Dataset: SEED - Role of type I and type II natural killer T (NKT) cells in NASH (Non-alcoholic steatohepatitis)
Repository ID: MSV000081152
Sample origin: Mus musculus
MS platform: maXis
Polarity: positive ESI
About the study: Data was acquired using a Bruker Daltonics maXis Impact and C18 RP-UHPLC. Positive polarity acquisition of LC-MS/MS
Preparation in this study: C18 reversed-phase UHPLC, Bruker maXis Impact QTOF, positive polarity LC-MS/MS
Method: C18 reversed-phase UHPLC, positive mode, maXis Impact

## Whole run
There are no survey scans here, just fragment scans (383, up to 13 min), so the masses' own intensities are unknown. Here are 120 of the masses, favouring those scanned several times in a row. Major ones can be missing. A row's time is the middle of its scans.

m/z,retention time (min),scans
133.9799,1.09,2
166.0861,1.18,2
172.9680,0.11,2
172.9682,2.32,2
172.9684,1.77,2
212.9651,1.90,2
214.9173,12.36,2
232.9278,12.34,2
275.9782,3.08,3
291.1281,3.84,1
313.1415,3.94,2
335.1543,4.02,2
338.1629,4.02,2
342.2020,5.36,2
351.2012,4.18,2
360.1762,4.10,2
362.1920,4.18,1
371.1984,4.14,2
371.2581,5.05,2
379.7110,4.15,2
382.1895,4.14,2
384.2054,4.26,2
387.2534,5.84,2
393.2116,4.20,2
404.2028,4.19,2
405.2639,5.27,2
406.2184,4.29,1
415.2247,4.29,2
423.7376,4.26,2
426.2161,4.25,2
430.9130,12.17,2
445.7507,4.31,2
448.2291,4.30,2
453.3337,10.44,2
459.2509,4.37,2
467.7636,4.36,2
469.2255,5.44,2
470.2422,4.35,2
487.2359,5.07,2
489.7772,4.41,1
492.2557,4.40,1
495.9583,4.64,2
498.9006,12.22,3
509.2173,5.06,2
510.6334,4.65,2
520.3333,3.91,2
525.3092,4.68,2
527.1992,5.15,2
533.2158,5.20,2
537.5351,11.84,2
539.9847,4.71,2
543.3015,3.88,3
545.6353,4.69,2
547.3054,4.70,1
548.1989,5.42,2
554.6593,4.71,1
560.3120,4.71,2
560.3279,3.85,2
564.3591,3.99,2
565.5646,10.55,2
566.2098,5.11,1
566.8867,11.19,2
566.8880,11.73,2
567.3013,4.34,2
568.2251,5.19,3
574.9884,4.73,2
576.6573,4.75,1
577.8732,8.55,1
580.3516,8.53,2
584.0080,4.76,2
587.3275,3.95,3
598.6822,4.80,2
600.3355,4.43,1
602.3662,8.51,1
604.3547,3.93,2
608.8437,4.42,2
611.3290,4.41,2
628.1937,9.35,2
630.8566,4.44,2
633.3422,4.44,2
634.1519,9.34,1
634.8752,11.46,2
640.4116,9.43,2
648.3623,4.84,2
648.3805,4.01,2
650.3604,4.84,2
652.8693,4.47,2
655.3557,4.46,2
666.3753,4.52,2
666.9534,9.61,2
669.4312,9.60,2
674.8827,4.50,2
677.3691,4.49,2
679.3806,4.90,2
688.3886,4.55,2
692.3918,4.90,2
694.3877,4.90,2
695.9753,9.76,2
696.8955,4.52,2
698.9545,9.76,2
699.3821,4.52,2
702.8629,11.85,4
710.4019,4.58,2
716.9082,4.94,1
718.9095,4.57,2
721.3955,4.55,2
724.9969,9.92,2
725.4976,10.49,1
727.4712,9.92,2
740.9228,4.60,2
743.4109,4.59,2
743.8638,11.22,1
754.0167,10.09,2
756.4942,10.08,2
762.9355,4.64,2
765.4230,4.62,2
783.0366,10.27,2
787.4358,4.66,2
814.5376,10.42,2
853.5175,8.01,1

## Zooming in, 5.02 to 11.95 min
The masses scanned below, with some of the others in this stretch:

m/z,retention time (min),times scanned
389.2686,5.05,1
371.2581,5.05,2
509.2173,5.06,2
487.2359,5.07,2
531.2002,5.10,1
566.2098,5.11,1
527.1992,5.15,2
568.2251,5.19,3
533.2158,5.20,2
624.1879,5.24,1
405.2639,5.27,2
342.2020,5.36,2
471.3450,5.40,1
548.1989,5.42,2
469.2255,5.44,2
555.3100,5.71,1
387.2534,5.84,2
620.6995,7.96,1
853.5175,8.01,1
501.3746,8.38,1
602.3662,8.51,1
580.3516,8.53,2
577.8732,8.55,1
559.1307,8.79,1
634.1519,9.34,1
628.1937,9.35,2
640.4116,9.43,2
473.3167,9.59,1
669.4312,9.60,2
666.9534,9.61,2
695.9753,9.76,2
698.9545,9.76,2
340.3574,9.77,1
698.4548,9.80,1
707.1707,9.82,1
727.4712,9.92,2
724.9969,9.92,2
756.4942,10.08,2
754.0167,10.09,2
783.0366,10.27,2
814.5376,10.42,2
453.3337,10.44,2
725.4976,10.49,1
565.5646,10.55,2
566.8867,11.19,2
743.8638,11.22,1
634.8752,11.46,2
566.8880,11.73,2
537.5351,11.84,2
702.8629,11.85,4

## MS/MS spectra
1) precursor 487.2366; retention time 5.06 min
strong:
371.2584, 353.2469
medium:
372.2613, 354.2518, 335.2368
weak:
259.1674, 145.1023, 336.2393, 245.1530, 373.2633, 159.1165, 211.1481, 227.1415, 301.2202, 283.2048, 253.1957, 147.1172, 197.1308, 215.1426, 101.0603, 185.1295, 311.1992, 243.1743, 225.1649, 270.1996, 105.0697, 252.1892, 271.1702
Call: Ion formula probably C24H39O8S+. A better scan would help confirm this.

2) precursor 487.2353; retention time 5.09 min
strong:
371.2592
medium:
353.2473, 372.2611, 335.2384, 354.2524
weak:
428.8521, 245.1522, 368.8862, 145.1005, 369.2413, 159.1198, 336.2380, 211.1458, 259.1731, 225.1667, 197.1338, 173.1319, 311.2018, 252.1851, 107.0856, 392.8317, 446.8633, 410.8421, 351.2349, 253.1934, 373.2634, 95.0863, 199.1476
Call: Ion formula probably C24H39O8S+.

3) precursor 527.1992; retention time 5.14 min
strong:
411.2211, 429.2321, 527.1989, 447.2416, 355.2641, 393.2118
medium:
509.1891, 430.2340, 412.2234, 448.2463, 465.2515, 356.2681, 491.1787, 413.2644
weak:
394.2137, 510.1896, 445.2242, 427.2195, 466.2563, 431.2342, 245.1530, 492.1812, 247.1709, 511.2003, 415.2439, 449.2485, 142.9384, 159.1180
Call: Precursor loses H2O to 509.1891, 2 H2O to 491.1787, SO3 to 447.2416. Candidate ion formulas, none certain: C23H35N4O6S2+ 0.13. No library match.

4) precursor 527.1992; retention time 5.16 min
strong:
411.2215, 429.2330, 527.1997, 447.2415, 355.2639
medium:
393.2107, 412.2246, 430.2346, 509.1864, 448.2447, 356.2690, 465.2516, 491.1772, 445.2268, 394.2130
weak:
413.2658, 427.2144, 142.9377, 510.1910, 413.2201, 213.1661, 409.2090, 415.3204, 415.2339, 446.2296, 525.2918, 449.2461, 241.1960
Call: Precursor loses 2 H2O to 491.1772, SO3 to 447.2415. Candidate ion formulas, none certain: C23H35N4O6S2+ 0.17. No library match.

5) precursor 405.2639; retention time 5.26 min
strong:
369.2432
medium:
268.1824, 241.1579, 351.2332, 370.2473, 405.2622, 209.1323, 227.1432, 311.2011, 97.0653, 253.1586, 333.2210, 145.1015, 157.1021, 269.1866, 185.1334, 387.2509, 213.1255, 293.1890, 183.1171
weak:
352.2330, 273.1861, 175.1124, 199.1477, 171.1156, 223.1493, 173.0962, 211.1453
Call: Tentatively 7alpha,12alpha-dihydroxy-3-oxochol-4-en-24-oate, CC(CCC(=O)O)C1CCC2C3C(O)CC4=CC(=O)CCC4(C)C3CC(O)C12C or a related isomer (C24H36O5, [M+H]+). Class: Steroids and steroid derivatives.
Possible structures for C24H36O5 [M+H]+ (probability):
- 36% 7alpha,12alpha-dihydroxy-3-oxochol-4-en-24-oate, CC(CCC(=O)O)C1CCC2C3C(O)CC4=CC(=O)CCC4(C)C3CC(O)C12C
- 12% 3alpha,12alpha-Dihydroxy-6-oxo-5beta-chol-7-en-24-oic Acid, CC(CCC(=O)O)C1CCC2C3=CC(=O)C4CC(O)CCC4(C)C3CC(O)C21C
- 52% something else
Fragment ions:
- 405.2622 precursor
- 387.2509 C24H35O4+ (H2O lost)
- 369.2432 C24H33O3+ (2 H2O lost)
- 351.2332 C24H31O2+ (3 H2O lost)
- 333.2210 C24H29O+
- 311.2011 C21H27O2+
- 293.1890 C21H25O+
- 273.1861 C18H25O2+ (C6H12O3 lost)
- 268.1824 C19H24O+•
- 241.1579 C17H21O+ (C7H16O4 lost)
- 227.1432 C16H19O+ (C8H18O4 lost)
- 209.1323 C16H17+
- 199.1477 C15H19+
- 185.1334 C14H17+
- 183.1171 C14H15+
- 175.1124 C12H15O+
- 173.0962 C12H13O+
- 157.1021 C12H13+
- 145.1015 C11H13+
- 97.0653 C6H9O+

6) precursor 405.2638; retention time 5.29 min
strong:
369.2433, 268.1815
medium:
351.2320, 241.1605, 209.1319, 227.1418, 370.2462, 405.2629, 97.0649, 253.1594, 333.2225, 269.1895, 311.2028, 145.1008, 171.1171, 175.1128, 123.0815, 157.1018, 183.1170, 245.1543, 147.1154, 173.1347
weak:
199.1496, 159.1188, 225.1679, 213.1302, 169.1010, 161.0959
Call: Tentatively 7alpha,12alpha-dihydroxy-3-oxochol-4-en-24-oate, CC(CCC(=O)O)C1CCC2C3C(O)CC4=CC(=O)CCC4(C)C3CC(O)C12C or a related isomer (C24H36O5, [M+H]+).
Possible structures for C24H36O5 [M+H]+ (probability):
- 36% 7alpha,12alpha-dihydroxy-3-oxochol-4-en-24-oate, CC(CCC(=O)O)C1CCC2C3C(O)CC4=CC(=O)CCC4(C)C3CC(O)C12C
- 12% 3alpha,12alpha-Dihydroxy-6-oxo-5beta-chol-7-en-24-oic Acid, CC(CCC(=O)O)C1CCC2C3=CC(=O)C4CC(O)CCC4(C)C3CC(O)C21C
- 52% something else
Fragment ions:
- 405.2629 precursor
- 369.2433 C24H33O3+ (2 H2O lost)
- 351.2320 C24H31O2+ (3 H2O lost)
- 333.2225 C24H29O+
- 311.2028 C21H27O2+
- 269.1895 C19H25O+ (C5H12O4 lost)
- 268.1815 C19H24O+•
- 245.1543 C16H21O2+ (C8H16O3 lost)
- 241.1605 C17H21O+ (C7H16O4 lost)
- 209.1319 C16H17+
- 199.1496 C15H19+
- 183.1170 C14H15+
- 175.1128 C12H15O+
- 171.1171 C13H15+
- 169.1010 C13H13+
- 161.0959 C11H13O+
- 157.1018 C12H13+
- 145.1008 C11H13+
- 123.0815 C8H11O+
- 97.0649 C6H9O+

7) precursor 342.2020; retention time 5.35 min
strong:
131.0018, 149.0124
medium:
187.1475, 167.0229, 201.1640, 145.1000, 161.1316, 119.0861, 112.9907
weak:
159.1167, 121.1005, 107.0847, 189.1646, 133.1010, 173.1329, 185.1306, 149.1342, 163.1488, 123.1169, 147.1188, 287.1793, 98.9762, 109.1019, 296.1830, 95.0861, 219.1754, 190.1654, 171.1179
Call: Low-mass fragments fit 173.1329 C13H17+, 163.1488 C12H19+, 159.1167 C12H15+, 123.1169 C9H15+, 119.0861 C9H11+. No formula scored well. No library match.

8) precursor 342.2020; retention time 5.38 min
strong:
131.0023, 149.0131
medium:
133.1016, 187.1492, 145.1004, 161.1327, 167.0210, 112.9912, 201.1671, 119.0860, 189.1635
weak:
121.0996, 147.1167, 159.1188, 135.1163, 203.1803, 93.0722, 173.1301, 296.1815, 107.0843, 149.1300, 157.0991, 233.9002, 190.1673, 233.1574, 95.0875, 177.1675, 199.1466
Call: Low-mass fragments fit 161.1327 C12H17+, 147.1167 C11H15+, 119.0860 C9H11+. No formula scored well. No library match.

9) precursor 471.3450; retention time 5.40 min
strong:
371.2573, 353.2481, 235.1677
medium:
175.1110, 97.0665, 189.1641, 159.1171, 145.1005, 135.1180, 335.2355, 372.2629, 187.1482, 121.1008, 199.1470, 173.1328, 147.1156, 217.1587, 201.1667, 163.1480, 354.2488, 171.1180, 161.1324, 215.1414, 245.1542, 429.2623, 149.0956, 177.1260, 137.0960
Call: Ion formula probably C30H47O4+.
Fragment ions:
- 371.2573 C24H35O3+ (C6H12O lost)
- 353.2481 C24H33O2+ (C6H14O2 lost)
- 245.1542 C16H21O2+
- 217.1587 C15H21O+
- 189.1641 C14H21+
- 187.1482 C14H19+
- 175.1110 C12H15O+
- 173.1328 C13H17+
- 171.1180 C13H15+
- 163.1480 C12H19+
- 161.1324 C12H17+
- 159.1171 C12H15+
- 149.0956 C10H13O+
- 145.1005 C11H13+
- 137.0960 C9H13O+
- 135.1180 C10H15+
- 121.1008 C9H13+

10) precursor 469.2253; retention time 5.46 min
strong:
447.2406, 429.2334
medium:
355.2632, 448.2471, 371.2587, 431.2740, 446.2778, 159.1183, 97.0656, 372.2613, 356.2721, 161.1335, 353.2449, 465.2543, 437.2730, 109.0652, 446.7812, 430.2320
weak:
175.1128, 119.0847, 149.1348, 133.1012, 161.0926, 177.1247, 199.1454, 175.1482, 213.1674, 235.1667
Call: Ion formula probably C24H37O7S+. A better scan would help confirm this. Much of the strong signal is not assigned to this ion.

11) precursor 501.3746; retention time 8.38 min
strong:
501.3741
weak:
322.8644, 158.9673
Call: Ion formula probably C32H51O4+. What was isolated is the M+2 isotope of that ion.

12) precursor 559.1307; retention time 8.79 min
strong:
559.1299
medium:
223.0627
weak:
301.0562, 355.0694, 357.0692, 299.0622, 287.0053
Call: Reads as siloxane background ion. A better scan would help confirm this.

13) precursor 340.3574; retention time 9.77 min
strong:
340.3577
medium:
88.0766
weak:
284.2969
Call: Likely formula C22H45NO ([M+H]+, ion C22H46NO+).
Fragment ions:
- 340.3577 precursor
- 284.2969 C18H38NO+ (C4H8 lost)
- 88.0766 C4H10NO+

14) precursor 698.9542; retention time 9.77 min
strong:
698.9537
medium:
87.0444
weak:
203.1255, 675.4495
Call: Reads as siloxane background ion. A better scan would help confirm this.

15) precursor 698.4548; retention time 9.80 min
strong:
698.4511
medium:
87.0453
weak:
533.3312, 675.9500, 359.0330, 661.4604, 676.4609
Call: Reads as siloxane background ion. A better scan would help confirm this.

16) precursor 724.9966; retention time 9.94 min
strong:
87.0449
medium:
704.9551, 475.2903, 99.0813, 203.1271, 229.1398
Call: Low-mass fragments fit 99.0813 C6H11O+, 87.0449 C4H7O2+. No formula scored well. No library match.

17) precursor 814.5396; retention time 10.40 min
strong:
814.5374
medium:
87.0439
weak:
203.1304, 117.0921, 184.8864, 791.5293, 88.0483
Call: Ion formula probably C47H77NO8P+.
Fragment ions:
- 814.5374 precursor
- 203.1304 C13H17NO+•
- 117.0921 C6H13O2+
- 87.0439 C4H7O2+

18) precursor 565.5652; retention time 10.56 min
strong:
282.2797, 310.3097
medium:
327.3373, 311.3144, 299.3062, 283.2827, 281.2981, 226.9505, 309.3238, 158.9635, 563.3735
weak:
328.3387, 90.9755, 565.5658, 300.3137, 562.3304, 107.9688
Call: Ion formula probably C36H73N2O2+. The call may need more than this one scan.
Possible structures for C36H72N2O2 [M+H]+ (probability):
- 11% N-[2-(hexadecanoylamino)ethyl]octadecanamide, CCCCCCCCCCCCCCCCCC(=O)NCCNC(=O)CCCCCCCCCCCCCCC
- 5% CCCCCCCCCCCCCCCC(=O)NCCN(CC)C(=O)CCCCCCCCCCCCCCC (in silico)
- 84% something else
Fragment ions:
- 565.5658 precursor
- 327.3373 C20H43N2O+
- 310.3097 C20H40NO+
- 299.3062 C18H39N2O+
- 282.2797 C18H36NO+

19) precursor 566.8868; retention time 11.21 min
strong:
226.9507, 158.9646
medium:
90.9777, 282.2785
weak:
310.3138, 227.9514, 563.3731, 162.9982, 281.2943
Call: Reads as salt cluster ion.

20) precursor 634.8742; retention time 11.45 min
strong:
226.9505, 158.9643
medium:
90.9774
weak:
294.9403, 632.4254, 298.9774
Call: Reads as salt cluster ion.

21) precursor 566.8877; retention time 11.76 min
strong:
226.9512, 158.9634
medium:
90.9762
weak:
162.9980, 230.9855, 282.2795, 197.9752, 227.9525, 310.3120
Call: Reads as salt cluster ion.

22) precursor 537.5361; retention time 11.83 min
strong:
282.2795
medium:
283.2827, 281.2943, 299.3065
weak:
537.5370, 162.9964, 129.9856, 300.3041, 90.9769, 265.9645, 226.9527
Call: Tentatively N-[2-(hexadecanoylamino)ethyl]hexadecanamide, CCCCCCCCCCCCCCCC(=O)NCCNC(=O)CCCCCCCCCCCCCCC or a related isomer (C34H68N2O2, [M+H]+). Class: Fatty Acyls.
Fragment ions:
- 537.5370 precursor
- 299.3065 C18H39N2O+
- 282.2795 C18H36NO+
- 281.2943 C18H37N2+

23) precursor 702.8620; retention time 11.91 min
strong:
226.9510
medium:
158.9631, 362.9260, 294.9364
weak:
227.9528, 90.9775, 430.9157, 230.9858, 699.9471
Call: Reads as salt cluster ion. A better scan would help confirm this.

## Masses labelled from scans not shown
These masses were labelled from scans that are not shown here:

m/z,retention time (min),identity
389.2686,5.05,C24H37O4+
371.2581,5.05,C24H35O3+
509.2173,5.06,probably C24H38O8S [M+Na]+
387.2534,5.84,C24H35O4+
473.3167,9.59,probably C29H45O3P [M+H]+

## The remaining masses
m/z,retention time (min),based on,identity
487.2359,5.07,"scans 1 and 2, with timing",probably [M+H]+ of the molecule that gives 509.2173 (C24H38O8S)
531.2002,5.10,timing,probably [M+2Na-H]+ of the molecule that gives 509.2173 (C24H38O8S)
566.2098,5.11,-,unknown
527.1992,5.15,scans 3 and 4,unknown
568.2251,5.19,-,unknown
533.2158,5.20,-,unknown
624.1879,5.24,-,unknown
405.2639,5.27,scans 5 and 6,"tentatively 7alpha,12alpha-dihydroxy-3-oxochol-4-en-24-oate or an isomer, C24H36O5 [M+H]+"
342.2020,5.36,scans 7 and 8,unknown
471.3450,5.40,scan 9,tentatively C30H47O4+
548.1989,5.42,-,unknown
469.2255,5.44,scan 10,tentatively C24H37O7S+ (the spectrum may be mixed)
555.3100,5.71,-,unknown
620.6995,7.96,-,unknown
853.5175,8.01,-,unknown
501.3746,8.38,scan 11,perhaps an isotope peak of C32H51O4+
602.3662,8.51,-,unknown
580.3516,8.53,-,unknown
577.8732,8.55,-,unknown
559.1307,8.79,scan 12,probably a siloxane background ion
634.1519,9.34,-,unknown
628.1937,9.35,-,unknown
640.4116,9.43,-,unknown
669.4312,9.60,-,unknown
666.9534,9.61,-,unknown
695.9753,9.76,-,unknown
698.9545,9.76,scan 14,probably a siloxane background ion
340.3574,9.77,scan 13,probably C22H45NO [M+H]+
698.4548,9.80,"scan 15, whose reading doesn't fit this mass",unknown
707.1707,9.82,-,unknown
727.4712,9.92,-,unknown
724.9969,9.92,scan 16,unknown
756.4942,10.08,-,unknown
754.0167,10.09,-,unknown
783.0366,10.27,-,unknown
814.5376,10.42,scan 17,tentatively C47H77NO8P+
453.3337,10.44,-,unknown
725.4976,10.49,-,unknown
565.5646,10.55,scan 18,tentatively C36H73N2O2+
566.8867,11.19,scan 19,probably a salt cluster ion
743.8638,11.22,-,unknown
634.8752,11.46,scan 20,probably a salt cluster ion
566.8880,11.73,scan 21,probably a salt cluster ion
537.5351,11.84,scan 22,"tentatively N-[2-(hexadecanoylamino)ethyl]hexadecanamide or an isomer, C34H68N2O2 [M+H]+, usually a lab contaminant"
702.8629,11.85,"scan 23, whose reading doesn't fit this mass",unknown

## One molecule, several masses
- At 5.06 min, 3 masses probably come from one molecule, C24H38O8S: 509.2173 [M+Na]+, 487.2359 [M+H]+ and 531.2002 [M+2Na-H]+.